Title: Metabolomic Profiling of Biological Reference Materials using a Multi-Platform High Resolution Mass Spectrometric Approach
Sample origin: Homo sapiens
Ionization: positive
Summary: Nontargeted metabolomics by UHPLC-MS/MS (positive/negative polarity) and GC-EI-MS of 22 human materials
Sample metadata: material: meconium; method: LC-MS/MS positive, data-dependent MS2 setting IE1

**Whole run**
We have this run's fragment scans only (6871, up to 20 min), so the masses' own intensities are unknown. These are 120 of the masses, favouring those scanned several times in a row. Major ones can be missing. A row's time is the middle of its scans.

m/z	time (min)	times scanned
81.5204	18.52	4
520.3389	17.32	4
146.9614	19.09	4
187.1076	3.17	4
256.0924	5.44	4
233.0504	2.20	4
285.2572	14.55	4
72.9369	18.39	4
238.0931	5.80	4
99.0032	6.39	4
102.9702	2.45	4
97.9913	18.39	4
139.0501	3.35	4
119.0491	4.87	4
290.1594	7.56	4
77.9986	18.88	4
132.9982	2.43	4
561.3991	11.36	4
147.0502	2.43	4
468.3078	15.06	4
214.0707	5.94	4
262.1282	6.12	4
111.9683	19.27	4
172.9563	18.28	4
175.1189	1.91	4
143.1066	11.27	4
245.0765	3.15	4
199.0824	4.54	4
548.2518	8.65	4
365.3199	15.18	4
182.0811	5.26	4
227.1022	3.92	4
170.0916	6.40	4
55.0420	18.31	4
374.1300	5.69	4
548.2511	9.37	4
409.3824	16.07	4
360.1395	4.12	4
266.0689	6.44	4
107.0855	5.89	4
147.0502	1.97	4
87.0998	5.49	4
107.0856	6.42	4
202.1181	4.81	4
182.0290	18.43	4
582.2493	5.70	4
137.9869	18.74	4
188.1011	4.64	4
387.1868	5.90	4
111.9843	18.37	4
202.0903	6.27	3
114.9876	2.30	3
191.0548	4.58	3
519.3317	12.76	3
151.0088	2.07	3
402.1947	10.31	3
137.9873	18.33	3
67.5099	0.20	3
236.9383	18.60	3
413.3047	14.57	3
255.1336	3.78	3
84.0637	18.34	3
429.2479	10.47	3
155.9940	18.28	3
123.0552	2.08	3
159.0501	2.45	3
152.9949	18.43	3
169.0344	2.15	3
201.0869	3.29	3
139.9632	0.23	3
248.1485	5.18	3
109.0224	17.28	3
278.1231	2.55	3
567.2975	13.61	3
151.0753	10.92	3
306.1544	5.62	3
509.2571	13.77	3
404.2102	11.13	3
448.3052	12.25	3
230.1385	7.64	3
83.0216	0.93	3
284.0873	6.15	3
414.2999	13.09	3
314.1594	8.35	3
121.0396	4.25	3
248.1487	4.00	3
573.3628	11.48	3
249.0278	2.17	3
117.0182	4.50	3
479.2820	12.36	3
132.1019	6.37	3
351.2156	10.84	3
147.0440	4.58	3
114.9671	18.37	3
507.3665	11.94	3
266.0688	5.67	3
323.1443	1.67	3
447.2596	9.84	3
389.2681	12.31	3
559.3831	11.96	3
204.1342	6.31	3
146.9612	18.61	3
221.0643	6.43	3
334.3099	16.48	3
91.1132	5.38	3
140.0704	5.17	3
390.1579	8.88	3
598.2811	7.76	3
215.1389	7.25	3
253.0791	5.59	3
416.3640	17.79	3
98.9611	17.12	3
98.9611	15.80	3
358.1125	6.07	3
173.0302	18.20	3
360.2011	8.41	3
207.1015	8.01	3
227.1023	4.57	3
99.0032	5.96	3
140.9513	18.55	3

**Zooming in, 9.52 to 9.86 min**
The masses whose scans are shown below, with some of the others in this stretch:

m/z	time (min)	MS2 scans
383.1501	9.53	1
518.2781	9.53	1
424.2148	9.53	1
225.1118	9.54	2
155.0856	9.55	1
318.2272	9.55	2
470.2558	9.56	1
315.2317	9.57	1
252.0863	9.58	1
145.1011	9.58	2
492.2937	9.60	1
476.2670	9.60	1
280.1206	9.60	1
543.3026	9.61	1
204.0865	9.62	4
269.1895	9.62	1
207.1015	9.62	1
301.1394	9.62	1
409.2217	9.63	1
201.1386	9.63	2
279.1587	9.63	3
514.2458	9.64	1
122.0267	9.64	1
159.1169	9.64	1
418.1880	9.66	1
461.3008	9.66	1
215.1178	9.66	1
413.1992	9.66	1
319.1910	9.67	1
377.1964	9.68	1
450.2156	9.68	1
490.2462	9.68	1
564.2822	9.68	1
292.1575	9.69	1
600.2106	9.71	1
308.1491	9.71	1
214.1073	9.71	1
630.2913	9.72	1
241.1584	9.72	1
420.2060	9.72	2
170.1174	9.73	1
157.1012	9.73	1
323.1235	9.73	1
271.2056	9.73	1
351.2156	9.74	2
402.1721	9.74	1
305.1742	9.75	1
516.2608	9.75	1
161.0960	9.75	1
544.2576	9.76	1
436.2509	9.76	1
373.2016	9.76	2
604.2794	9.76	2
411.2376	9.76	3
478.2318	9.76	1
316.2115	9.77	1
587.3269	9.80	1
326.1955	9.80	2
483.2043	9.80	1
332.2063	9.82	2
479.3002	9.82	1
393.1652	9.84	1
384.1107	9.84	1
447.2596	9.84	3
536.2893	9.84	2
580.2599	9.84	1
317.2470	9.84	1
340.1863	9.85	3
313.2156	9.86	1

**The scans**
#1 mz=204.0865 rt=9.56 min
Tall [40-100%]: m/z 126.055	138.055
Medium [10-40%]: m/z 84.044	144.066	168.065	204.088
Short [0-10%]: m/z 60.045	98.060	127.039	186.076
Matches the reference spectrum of N-acetylglucosamine. Formula C8H15NO6, ion [M+H-H2O]+, structure CC(O)=NC1C(O)OC(CO)C(O)C1O. The spectrum does not separate it from N-Acetyl-D-Mannosamine (CC(=O)NC(C=O)C(O)C(O)C(O)CO). (Organic oxygen compounds > Organooxygen compounds).
Peak formulas, by exact mass: 60.045 = C2H6NO+ (loss of C6H8O4); 84.044 = C4H6NO+ (loss of C4H8O4); 98.060 = C5H8NO+ (loss of C3H6O4); 126.055 = C6H8NO2+ (loss of C2H6O3); 127.039 = C6H7O3+ (loss of C2H7NO2); 138.055 = C7H8NO2+; 144.066 = C6H10NO3+ (loss of C2H4O2); 168.065 = C8H10NO3+ (loss of 2 H2O); 186.076 = C8H12NO4+ (loss of H2O); 204.088 = precursor

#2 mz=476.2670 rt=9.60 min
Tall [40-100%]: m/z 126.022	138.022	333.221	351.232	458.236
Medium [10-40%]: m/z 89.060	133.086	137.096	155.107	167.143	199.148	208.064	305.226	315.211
Small ions: 167.143 C11H19O+, 155.107 C9H15O2+, 137.096 C9H13O+, 133.086 C6H13O3+, 89.060 C4H9O2+. No formula scored well. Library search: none.

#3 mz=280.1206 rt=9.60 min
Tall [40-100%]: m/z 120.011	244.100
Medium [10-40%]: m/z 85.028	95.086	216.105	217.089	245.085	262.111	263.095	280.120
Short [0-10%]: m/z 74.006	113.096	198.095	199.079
Ion C11H22NO5S+, likely [M+H]+ of C11H21NO5S; structure open. Likely class: Carboxylic acids and derivatives.
Peak formulas, by exact mass: 74.006 = C2H4NS+; 85.028 = C4H5O2+ (loss of C7H17NO3S); 95.086 = C7H11+ (loss of C4H11NO5S); 113.096 = C7H13O+ (loss of C4H9NO4S); 120.011 = C3H6NO2S+ (loss of C8H16O3); 198.095 = C10H16NOS+; 199.079 = C10H15O2S+; 216.105 = C10H18NO2S+ (loss of CH2O2 + H2O); 217.089 = C10H17O3S+ (loss of CH5NO2); 244.100 = C11H18NO3S+ (loss of 2 H2O); 245.085 = C11H17O4S+ (loss of H2O + NH3); 262.111 = C11H20NO4S+ (loss of H2O); 263.095 = C11H19O5S+ (loss of NH3); 280.120 = precursor
Possible structures for C11H21NO5S [M+H]+ (probability): 0.15 CCCCCC(O)C(SCC(N)C(=O)O)C(=O)O (in silico); 0.85 other

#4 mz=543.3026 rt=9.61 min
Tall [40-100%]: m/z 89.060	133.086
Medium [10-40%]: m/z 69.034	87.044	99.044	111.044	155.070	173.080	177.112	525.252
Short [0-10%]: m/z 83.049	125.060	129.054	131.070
Ion C24H47O13+, likely [M+H]+ of C24H46O13; structure open.
Peak formulas, by exact mass: 69.034 = C4H5O+; 83.049 = C5H7O+; 87.044 = C4H7O2+; 89.060 = C4H9O2+; 99.044 = C5H7O2+; 111.044 = C6H7O2+; 125.060 = C7H9O2+; 129.054 = C6H9O3+; 131.070 = C6H11O3+; 133.086 = C6H13O3+; 155.070 = C8H11O3+; 173.080 = C8H13O4+; 177.112 = C8H17O4+
Possible structures for C24H46O13 [M+H]+ (probability): 0.09 OCCOCCOCCOCCOCCOC1COC2C(OCCOCCOCCOCCO)COC12 (in silico); 0.04 O=C(O)CCCCC(=O)OCCOCCOCCOCCOCCOCCOCCOCCOCCO; 0.87 other

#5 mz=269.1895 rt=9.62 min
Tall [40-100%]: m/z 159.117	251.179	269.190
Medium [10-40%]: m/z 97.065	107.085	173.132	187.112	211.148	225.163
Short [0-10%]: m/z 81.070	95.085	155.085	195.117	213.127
Composition C19H25O+; not identified further. Likely class: Steroids and steroid derivatives.
Peak formulas, by exact mass: 81.070 = C6H9+ (loss of C13H16O); 95.085 = C7H11+ (loss of C12H14O); 97.065 = C6H9O+ (loss of C13H16); 107.085 = C8H11+ (loss of C11H14O); 155.085 = C12H11+ (loss of C7H14O); 159.117 = C12H15+ (loss of C7H10O); 173.132 = C13H17+ (loss of C6H8O); 187.112 = C13H15O+ (loss of C6H10); 195.117 = C15H15+ (loss of C4H10O); 211.148 = C16H19+ (loss of C3H6O); 213.127 = C15H17O+ (loss of C4H8); 225.163 = C17H21+ (loss of C2H4O); 251.179 = C19H23+ (loss of H2O); 269.190 = precursor

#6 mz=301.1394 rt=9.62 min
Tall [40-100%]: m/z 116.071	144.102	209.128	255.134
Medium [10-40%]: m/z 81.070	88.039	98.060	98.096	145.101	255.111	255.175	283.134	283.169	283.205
Ion C13H21N2O6+, likely [M+H]+ of C13H20N2O6; structure open.
Peak formulas, by exact mass: 81.070 = C6H9+; 88.039 = C3H6NO2+; 98.060 = C5H8NO+; 98.096 = C6H12N+; 116.071 = C5H10NO2+ (loss of C8H11NO4); 144.102 = C7H14NO2+ (loss of C6H7NO4); 145.101 = C11H13+ (loss of C2H8N2O6); 209.128 = C11H17N2O2+ (loss of C2H4O4); 255.134 = C12H19N2O4+ (loss of CH2O2)

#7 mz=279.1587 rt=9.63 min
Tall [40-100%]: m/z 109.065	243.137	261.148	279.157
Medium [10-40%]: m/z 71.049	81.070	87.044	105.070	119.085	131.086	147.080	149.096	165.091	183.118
Formula only (level 4): ion C16H23O4+; adduct uncertain.
Peak formulas, by exact mass: 71.049 = C4H7O+; 81.070 = C6H9+ (loss of C10H14O4); 87.044 = C4H7O2+ (loss of C12H16O2); 105.070 = C8H9+ (loss of C8H14O4); 109.065 = C7H9O+ (loss of C9H14O3); 119.085 = C9H11+ (loss of C7H12O4); 131.086 = C10H11+ (loss of C6H12O4); 147.080 = C10H11O+ (loss of C6H12O3); 149.096 = C10H13O+ (loss of C6H10O3); 165.091 = C10H13O2+ (loss of C6H10O2); 183.118 = C14H15+; 243.137 = C16H19O2+ (loss of 2 H2O); 261.148 = C16H21O3+ (loss of H2O); 279.157 = precursor

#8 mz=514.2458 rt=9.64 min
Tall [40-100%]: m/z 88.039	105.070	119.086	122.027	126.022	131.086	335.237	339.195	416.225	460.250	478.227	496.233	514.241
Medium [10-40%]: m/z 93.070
Small ions: 131.086 C10H11+, 119.086 C9H11+, 105.070 C8H9+, 93.070 C7H9+, 88.039 C3H6NO2+. No formula scored well. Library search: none.

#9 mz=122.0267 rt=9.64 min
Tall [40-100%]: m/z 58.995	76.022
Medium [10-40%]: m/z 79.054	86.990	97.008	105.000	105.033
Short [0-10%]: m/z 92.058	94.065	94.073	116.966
Losses from the precursor: NH3 to 105.000, H2O + NH3 to 86.990, CH2O2 to 76.022. Tentative formulas, best first: C3H8NO2S+, score 0.67. The first would be C3H7NO2S as [M+H]+. If C3H8NO2S+: assigned ions: 105.000 C3H5O2S+, 86.990 C3H3OS+, 76.022 C2H6NS+, 58.995 C2H3S+. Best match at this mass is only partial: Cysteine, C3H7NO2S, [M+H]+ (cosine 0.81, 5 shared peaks).

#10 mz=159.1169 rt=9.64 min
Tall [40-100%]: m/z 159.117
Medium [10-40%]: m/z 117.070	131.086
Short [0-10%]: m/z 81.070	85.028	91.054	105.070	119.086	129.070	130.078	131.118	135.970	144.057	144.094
Composition C12H15+; not identified further.
Peak formulas, by exact mass: 81.070 = C6H9+ (loss of C6H6); 91.054 = C7H7+ (loss of C5H8); 105.070 = C8H9+ (loss of C4H6); 117.070 = C9H9+ (loss of C3H6); 119.086 = C9H11+ (loss of C3H4); 129.070 = C10H9+ (loss of C2H6); 131.086 = C10H11+ (loss of C2H4); 144.094 = C11H12+•; 159.117 = precursor

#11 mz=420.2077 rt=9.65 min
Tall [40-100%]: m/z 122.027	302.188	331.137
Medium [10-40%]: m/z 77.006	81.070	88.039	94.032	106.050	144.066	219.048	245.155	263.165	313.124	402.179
Small ions: 144.066 C6H10NO3+, 106.050 C3H8NO3+, 88.039 C3H6NO2+, 81.070 C6H9+. No formula scored well. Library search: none.

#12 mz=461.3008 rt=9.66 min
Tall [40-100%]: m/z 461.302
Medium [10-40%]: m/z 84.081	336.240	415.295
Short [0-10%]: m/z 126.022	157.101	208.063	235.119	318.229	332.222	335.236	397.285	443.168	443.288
Tentative composition C26H41N2O5+. This scan alone may not settle the call.
Peak formulas, by exact mass: 84.081 = C5H10N+; 157.101 = C12H13+; 235.119 = C13H17NO3+•; 318.229 = C19H30N2O2+•; 332.222 = C20H30NO3+ (loss of C6H11NO2); 335.236 = C24H31O+; 336.240 = C19H32N2O3+•; 397.285 = C25H37N2O2+ (loss of CH2O2 + H2O); 415.295 = C25H39N2O3+ (loss of CH2O2); 461.302 = precursor

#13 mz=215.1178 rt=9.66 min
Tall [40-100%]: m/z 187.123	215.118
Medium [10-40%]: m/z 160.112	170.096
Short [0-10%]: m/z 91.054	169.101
Composition C13H15N2O+; not identified further.
Peak formulas, by exact mass: 91.054 = C7H7+ (loss of C6H8N2O); 160.112 = C11H14N+ (loss of C2HNO); 170.096 = C12H12N+ (loss of CH3NO); 187.123 = C12H15N2+ (loss of CO); 215.118 = precursor

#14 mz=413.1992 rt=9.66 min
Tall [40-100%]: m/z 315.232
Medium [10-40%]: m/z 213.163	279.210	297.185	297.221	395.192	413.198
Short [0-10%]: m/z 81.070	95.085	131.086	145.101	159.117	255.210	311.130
Tentative composition C21H33O6S+.
Peak formulas, by exact mass: 81.070 = C6H9+; 95.085 = C7H11+; 131.086 = C10H11+; 145.101 = C11H13+; 159.117 = C12H15+; 213.163 = C16H21+; 255.210 = C19H27+ (loss of C2H6O6S); 297.185 = C20H25O2+; 311.130 = C16H23O4S+ (loss of C5H10O2); 315.232 = C21H31O2+ (loss of H2O4S); 413.198 = precursor

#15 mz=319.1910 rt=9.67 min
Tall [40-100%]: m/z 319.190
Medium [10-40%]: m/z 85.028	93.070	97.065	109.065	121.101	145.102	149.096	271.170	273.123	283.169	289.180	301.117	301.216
Tentative composition C19H27O4+.
Peak formulas, by exact mass: 85.028 = C4H5O2+; 93.070 = C7H9+; 97.065 = C6H9O+; 109.065 = C7H9O+; 121.101 = C9H13+ (loss of C10H14O4); 145.102 = C11H13+ (loss of C8H14O4); 149.096 = C10H13O+ (loss of C9H14O3); 283.169 = C19H23O2+ (loss of 2 H2O); 289.180 = C18H25O3+ (loss of CH2O); 319.190 = precursor
Possible structures for C19H26O4 [M+H]+ (probability): 0.04 CC12CCC3C(CC(=O)C4(O)CC(=O)CCC34C)C1CCC2=O; 0.03 CC12CCC3C(C(O)CC4=CC(=O)CCC43C)C1CCC(=O)O2; 0.03 CC12CCC3C(CCC4=CC(=O)CCC43C)C1CC(O)C(=O)O2; 0.90 other

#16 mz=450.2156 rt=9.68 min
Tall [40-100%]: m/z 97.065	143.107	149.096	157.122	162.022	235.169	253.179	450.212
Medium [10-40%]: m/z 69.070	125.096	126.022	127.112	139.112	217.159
Small ions: 157.122 C9H17O2+, 149.096 C10H13O+, 143.107 C8H15O2+, 139.112 C9H15O+, 127.112 C8H15O+, 125.096 C8H13O+, 97.065 C6H9O+, 69.070 C5H9+. Tentative formulas, best first: C20H36NO8S+, score 0.44. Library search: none.

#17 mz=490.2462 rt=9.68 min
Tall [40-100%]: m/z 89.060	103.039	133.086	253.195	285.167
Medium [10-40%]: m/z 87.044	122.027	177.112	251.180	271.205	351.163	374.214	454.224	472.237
Tentative composition C23H40NO8S+.
Peak formulas, by exact mass: 87.044 = C4H7O2+; 89.060 = C4H9O2+; 103.039 = C4H7O3+; 122.027 = C3H8NO2S+; 133.086 = C6H13O3+; 177.112 = C8H17O4+; 251.180 = C19H23+; 253.195 = C19H25+; 271.205 = C19H27O+; 374.214 = C22H32NO2S+; 472.237 = C23H38NO7S+ (loss of H2O)

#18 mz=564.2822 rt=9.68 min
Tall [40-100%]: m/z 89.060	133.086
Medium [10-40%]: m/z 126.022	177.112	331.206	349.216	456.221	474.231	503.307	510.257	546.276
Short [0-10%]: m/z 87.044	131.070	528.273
Small ions: 133.086 C6H13O3+, 131.070 C6H11O3+, 89.060 C4H9O2+, 87.044 C4H7O2+. No formula scored well. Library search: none.

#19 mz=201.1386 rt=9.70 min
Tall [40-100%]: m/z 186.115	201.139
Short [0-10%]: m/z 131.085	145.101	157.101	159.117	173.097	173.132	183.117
Ion C13H17N2+, likely [M+H]+ of C13H16N2; structure open.
Peak formulas, by exact mass: 131.085 = C10H11+ (loss of C3H6N2); 145.101 = C11H13+ (loss of C2H4N2); 157.101 = C12H13+ (loss of CH4N2); 159.117 = C12H15+ (loss of CH2N2); 186.115 = C12H14N2+•; 201.139 = precursor

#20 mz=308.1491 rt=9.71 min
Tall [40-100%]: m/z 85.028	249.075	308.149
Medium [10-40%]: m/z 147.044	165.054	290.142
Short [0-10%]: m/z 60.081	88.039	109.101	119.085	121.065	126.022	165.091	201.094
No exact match. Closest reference: Benzoyl-carnitine, C[N+](C)(C)CC(CC(=O)O)OC(=O)c1ccccc1 ([M]+ 266.1387), shifted by +42.0106 (+C2H2O). Ion formula C16H22NO5+. The link is tentative.
Peak formulas, by exact mass: 60.081 = C3H10N+; 85.028 = C4H5O2+; 147.044 = C9H7O2+ (loss of C7H15NO3); 165.054 = C9H9O3+ (loss of C7H13NO2); 165.091 = C10H13O2+ (loss of C6H9NO3); 249.075 = C13H13O5+ (loss of C3H9N); 308.149 = precursor

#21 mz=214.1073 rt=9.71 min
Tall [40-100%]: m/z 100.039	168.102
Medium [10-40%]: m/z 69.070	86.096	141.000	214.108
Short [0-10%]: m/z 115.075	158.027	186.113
Composition C10H16NO4+; not identified further. Likely class: Carboxylic acids and derivatives.
Peak formulas, by exact mass: 69.070 = C5H9+ (loss of C5H7NO4); 86.096 = C5H12N+ (loss of C5H4O4); 100.039 = C4H6NO2+ (loss of C6H10O2); 115.075 = C6H11O2+ (loss of C4H5NO2); 168.102 = C9H14NO2+ (loss of CH2O2); 186.113 = C9H16NO3+ (loss of CO); 214.108 = precursor

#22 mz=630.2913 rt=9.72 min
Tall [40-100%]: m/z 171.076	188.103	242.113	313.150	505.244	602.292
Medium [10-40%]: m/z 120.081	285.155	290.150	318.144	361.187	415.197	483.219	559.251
Small ions: 171.076 C7H11N2O3+, 120.081 C8H10N+. No formula scored well. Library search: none.

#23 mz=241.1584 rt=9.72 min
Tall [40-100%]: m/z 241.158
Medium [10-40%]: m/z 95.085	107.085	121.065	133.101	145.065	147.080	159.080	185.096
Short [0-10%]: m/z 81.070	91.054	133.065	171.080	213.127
Composition C17H21O+; not identified further.
Peak formulas, by exact mass: 81.070 = C6H9+ (loss of C11H12O); 91.054 = C7H7+ (loss of C10H14O); 95.085 = C7H11+ (loss of C10H10O); 107.085 = C8H11+ (loss of C9H10O); 121.065 = C8H9O+ (loss of C9H12); 133.065 = C9H9O+ (loss of C8H12); 133.101 = C10H13+ (loss of C7H8O); 145.065 = C10H9O+ (loss of C7H12); 147.080 = C10H11O+ (loss of C7H10); 159.080 = C11H11O+ (loss of C6H10); 171.080 = C12H11O+ (loss of C5H10); 185.096 = C13H13O+ (loss of C4H8); 213.127 = C15H17O+ (loss of C2H4); 241.158 = precursor

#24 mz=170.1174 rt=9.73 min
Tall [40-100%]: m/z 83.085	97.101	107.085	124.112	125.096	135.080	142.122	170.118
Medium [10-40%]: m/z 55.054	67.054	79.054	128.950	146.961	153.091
Composition C9H16NO2+; not identified further.
Peak formulas, by exact mass: 55.054 = C4H7+ (loss of C5H9NO2); 67.054 = C5H7+ (loss of C4H9NO2); 79.054 = C6H7+ (loss of C3H9NO2); 83.085 = C6H11+ (loss of C3H5NO2); 97.101 = C7H13+ (loss of C2H3NO2); 107.085 = C8H11+ (loss of CH5NO2); 124.112 = C8H14N+ (loss of CH2O2); 125.096 = C8H13O+ (loss of CH3NO); 135.080 = C9H11O+ (loss of H2O + NH3); 142.122 = C8H16NO+ (loss of CO); 153.091 = C9H13O2+ (loss of NH3); 170.118 = precursor
Possible structures for C9H17NO3 [M+H-H2O]+ (probability): 0.10 9-amino-9-oxononanoic acid, NC(=O)CCCCCCCC(=O)O; 0.90 other

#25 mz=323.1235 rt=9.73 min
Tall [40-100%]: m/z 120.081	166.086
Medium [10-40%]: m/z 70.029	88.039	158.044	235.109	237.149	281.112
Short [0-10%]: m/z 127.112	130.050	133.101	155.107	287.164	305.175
Ion C15H19N2O6+, likely [M+H]+ of C15H18N2O6; structure open. Likely class: Carboxylic acids and derivatives.
Peak formulas, by exact mass: 70.029 = C3H4NO+; 88.039 = C3H6NO2+; 120.081 = C8H10N+; 127.112 = C8H15O+ (loss of C7H4N2O5); 130.050 = C5H8NO3+ (loss of C10H11NO3); 133.101 = C10H13+ (loss of C5H6N2O6); 155.107 = C9H15O2+ (loss of C6H4N2O4); 158.044 = C6H8NO4+ (loss of C9H11NO2); 166.086 = C9H12NO2+ (loss of C6H7NO4)
Possible structures for C15H18N2O6 [M+H]+ (probability): 0.15 CC(=O)NC(CC(=O)O)C(=O)NC(Cc1ccccc1)C(=O)O (in silico); 0.03 CC(=O)NC(Cc1ccccc1)C(=O)NC(CC(=O)O)C(=O)O; 0.82 other

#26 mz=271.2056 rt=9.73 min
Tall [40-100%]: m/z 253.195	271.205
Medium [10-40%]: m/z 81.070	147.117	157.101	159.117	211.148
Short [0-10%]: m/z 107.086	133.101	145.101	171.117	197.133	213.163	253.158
Composition C19H27O+; not identified further. Likely class: Steroids and steroid derivatives.
Peak formulas, by exact mass: 81.070 = C6H9+ (loss of C13H18O); 107.086 = C8H11+ (loss of C11H16O); 133.101 = C10H13+ (loss of C9H14O); 145.101 = C11H13+ (loss of C8H14O); 147.117 = C11H15+ (loss of C8H12O); 157.101 = C12H13+ (loss of C7H14O); 159.117 = C12H15+ (loss of C7H12O); 171.117 = C13H15+ (loss of C6H12O); 197.133 = C15H17+ (loss of C4H10O); 211.148 = C16H19+ (loss of C3H8O); 213.163 = C16H21+ (loss of C3H6O); 253.195 = C19H25+ (loss of H2O); 271.205 = precursor

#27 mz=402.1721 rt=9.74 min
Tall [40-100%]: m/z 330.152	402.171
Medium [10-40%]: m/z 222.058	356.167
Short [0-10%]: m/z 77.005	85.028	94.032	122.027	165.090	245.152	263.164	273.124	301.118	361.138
Losses from the precursor: CH2O2 to 356.167. Small ions: 85.028 C4H5O2+. Tentative formulas, best first: C22H28NO4S+, score 0.11. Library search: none.

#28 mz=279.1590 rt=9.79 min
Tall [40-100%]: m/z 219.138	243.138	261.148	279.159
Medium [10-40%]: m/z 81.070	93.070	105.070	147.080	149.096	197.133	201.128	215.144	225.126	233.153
Losses from the precursor: H2O to 261.148, 2 H2O to 243.138, 3 H2O to 225.126, C2H4O2 to 219.138. Small ions: 149.096 C10H13O+, 105.070 C8H9+, 93.070 C7H9+, 81.070 C6H9+. No formula scored well. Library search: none.

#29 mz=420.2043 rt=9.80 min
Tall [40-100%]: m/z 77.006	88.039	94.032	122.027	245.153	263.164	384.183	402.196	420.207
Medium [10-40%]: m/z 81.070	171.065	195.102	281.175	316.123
Ion C19H34NO7S+, likely [M+H]+ of C19H33NO7S; structure open.
Peak formulas, by exact mass: 77.006 = C2H5OS+; 81.070 = C6H9+; 88.039 = C3H6NO2+; 94.032 = C2H8NOS+; 122.027 = C3H8NO2S+; 171.065 = C8H11O4+; 195.102 = C11H15O3+; 245.153 = C16H21O2+; 263.164 = C16H23O3+; 281.175 = C16H25O4+ (loss of C3H9NO3S); 384.183 = C19H30NO5S+ (loss of 2 H2O); 420.207 = precursor

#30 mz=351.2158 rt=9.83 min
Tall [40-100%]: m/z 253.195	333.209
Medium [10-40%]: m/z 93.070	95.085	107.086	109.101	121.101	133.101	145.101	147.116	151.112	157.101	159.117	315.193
Small ions: 159.117 C12H15+, 157.101 C12H13+, 151.112 C10H15O+, 147.116 C11H15+, 145.101 C11H13+, 133.101 C10H13+, 121.101 C9H13+, 109.101 C8H13+, 107.086 C8H11+, 95.085 C7H11+, 93.070 C7H9+. No formula scored well. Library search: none.

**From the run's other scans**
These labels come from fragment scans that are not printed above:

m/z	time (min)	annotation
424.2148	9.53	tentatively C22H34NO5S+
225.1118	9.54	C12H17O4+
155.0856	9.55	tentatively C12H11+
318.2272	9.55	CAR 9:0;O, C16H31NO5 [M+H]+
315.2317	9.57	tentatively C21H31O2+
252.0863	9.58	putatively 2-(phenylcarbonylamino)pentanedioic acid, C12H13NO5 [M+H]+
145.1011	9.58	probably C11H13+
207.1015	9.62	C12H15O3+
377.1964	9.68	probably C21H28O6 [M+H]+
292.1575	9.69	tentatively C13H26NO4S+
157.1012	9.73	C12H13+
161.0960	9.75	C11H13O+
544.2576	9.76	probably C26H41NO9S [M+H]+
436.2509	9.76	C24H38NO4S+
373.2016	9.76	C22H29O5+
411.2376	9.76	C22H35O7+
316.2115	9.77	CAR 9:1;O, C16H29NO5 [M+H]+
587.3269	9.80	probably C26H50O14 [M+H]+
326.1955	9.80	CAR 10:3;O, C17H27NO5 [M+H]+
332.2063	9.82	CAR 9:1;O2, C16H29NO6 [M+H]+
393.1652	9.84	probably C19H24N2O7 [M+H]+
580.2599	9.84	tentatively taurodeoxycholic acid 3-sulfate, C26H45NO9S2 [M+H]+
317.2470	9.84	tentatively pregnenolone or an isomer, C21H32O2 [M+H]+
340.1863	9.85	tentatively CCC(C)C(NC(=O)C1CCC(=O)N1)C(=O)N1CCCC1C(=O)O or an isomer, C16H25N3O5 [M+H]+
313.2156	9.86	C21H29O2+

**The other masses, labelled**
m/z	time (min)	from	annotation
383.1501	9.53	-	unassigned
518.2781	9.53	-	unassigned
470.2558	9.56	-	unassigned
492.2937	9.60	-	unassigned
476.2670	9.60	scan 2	unassigned
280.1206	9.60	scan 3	probably C11H21NO5S [M+H]+
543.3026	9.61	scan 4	probably C24H46O13 [M+H]+
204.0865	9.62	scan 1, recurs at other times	putatively N-acetylglucosamine or an isomer, C8H15NO6 [M+H-H2O]+ (perhaps background, or a peak's tail)
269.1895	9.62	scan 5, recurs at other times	C19H25O+ (perhaps background, or a peak's tail)
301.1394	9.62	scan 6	probably C13H20N2O6 [M+H]+
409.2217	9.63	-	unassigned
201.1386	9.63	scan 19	probably C13H16N2 [M+H]+
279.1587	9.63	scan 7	C16H23O4+
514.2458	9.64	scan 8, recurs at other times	unassigned (perhaps background, or a peak's tail)
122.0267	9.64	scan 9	unassigned
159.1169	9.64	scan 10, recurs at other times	C12H15+ (perhaps background, or a peak's tail)
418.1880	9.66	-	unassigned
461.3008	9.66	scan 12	tentatively C26H41N2O5+
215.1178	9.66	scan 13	C13H15N2O+
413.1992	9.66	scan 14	tentatively C21H33O6S+
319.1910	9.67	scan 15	tentatively C19H27O4+
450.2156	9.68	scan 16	unassigned
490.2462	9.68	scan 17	tentatively C23H40NO8S+
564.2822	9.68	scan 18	unassigned
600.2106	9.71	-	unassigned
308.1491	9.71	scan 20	C16H22NO5+
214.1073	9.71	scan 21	C10H16NO4+
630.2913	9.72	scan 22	unassigned
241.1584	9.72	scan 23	C17H21O+
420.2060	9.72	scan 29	probably C19H33NO7S [M+H]+
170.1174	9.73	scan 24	C9H16NO2+
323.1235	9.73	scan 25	probably C15H18N2O6 [M+H]+
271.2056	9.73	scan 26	C19H27O+
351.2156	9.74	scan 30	unassigned
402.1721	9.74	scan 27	unassigned
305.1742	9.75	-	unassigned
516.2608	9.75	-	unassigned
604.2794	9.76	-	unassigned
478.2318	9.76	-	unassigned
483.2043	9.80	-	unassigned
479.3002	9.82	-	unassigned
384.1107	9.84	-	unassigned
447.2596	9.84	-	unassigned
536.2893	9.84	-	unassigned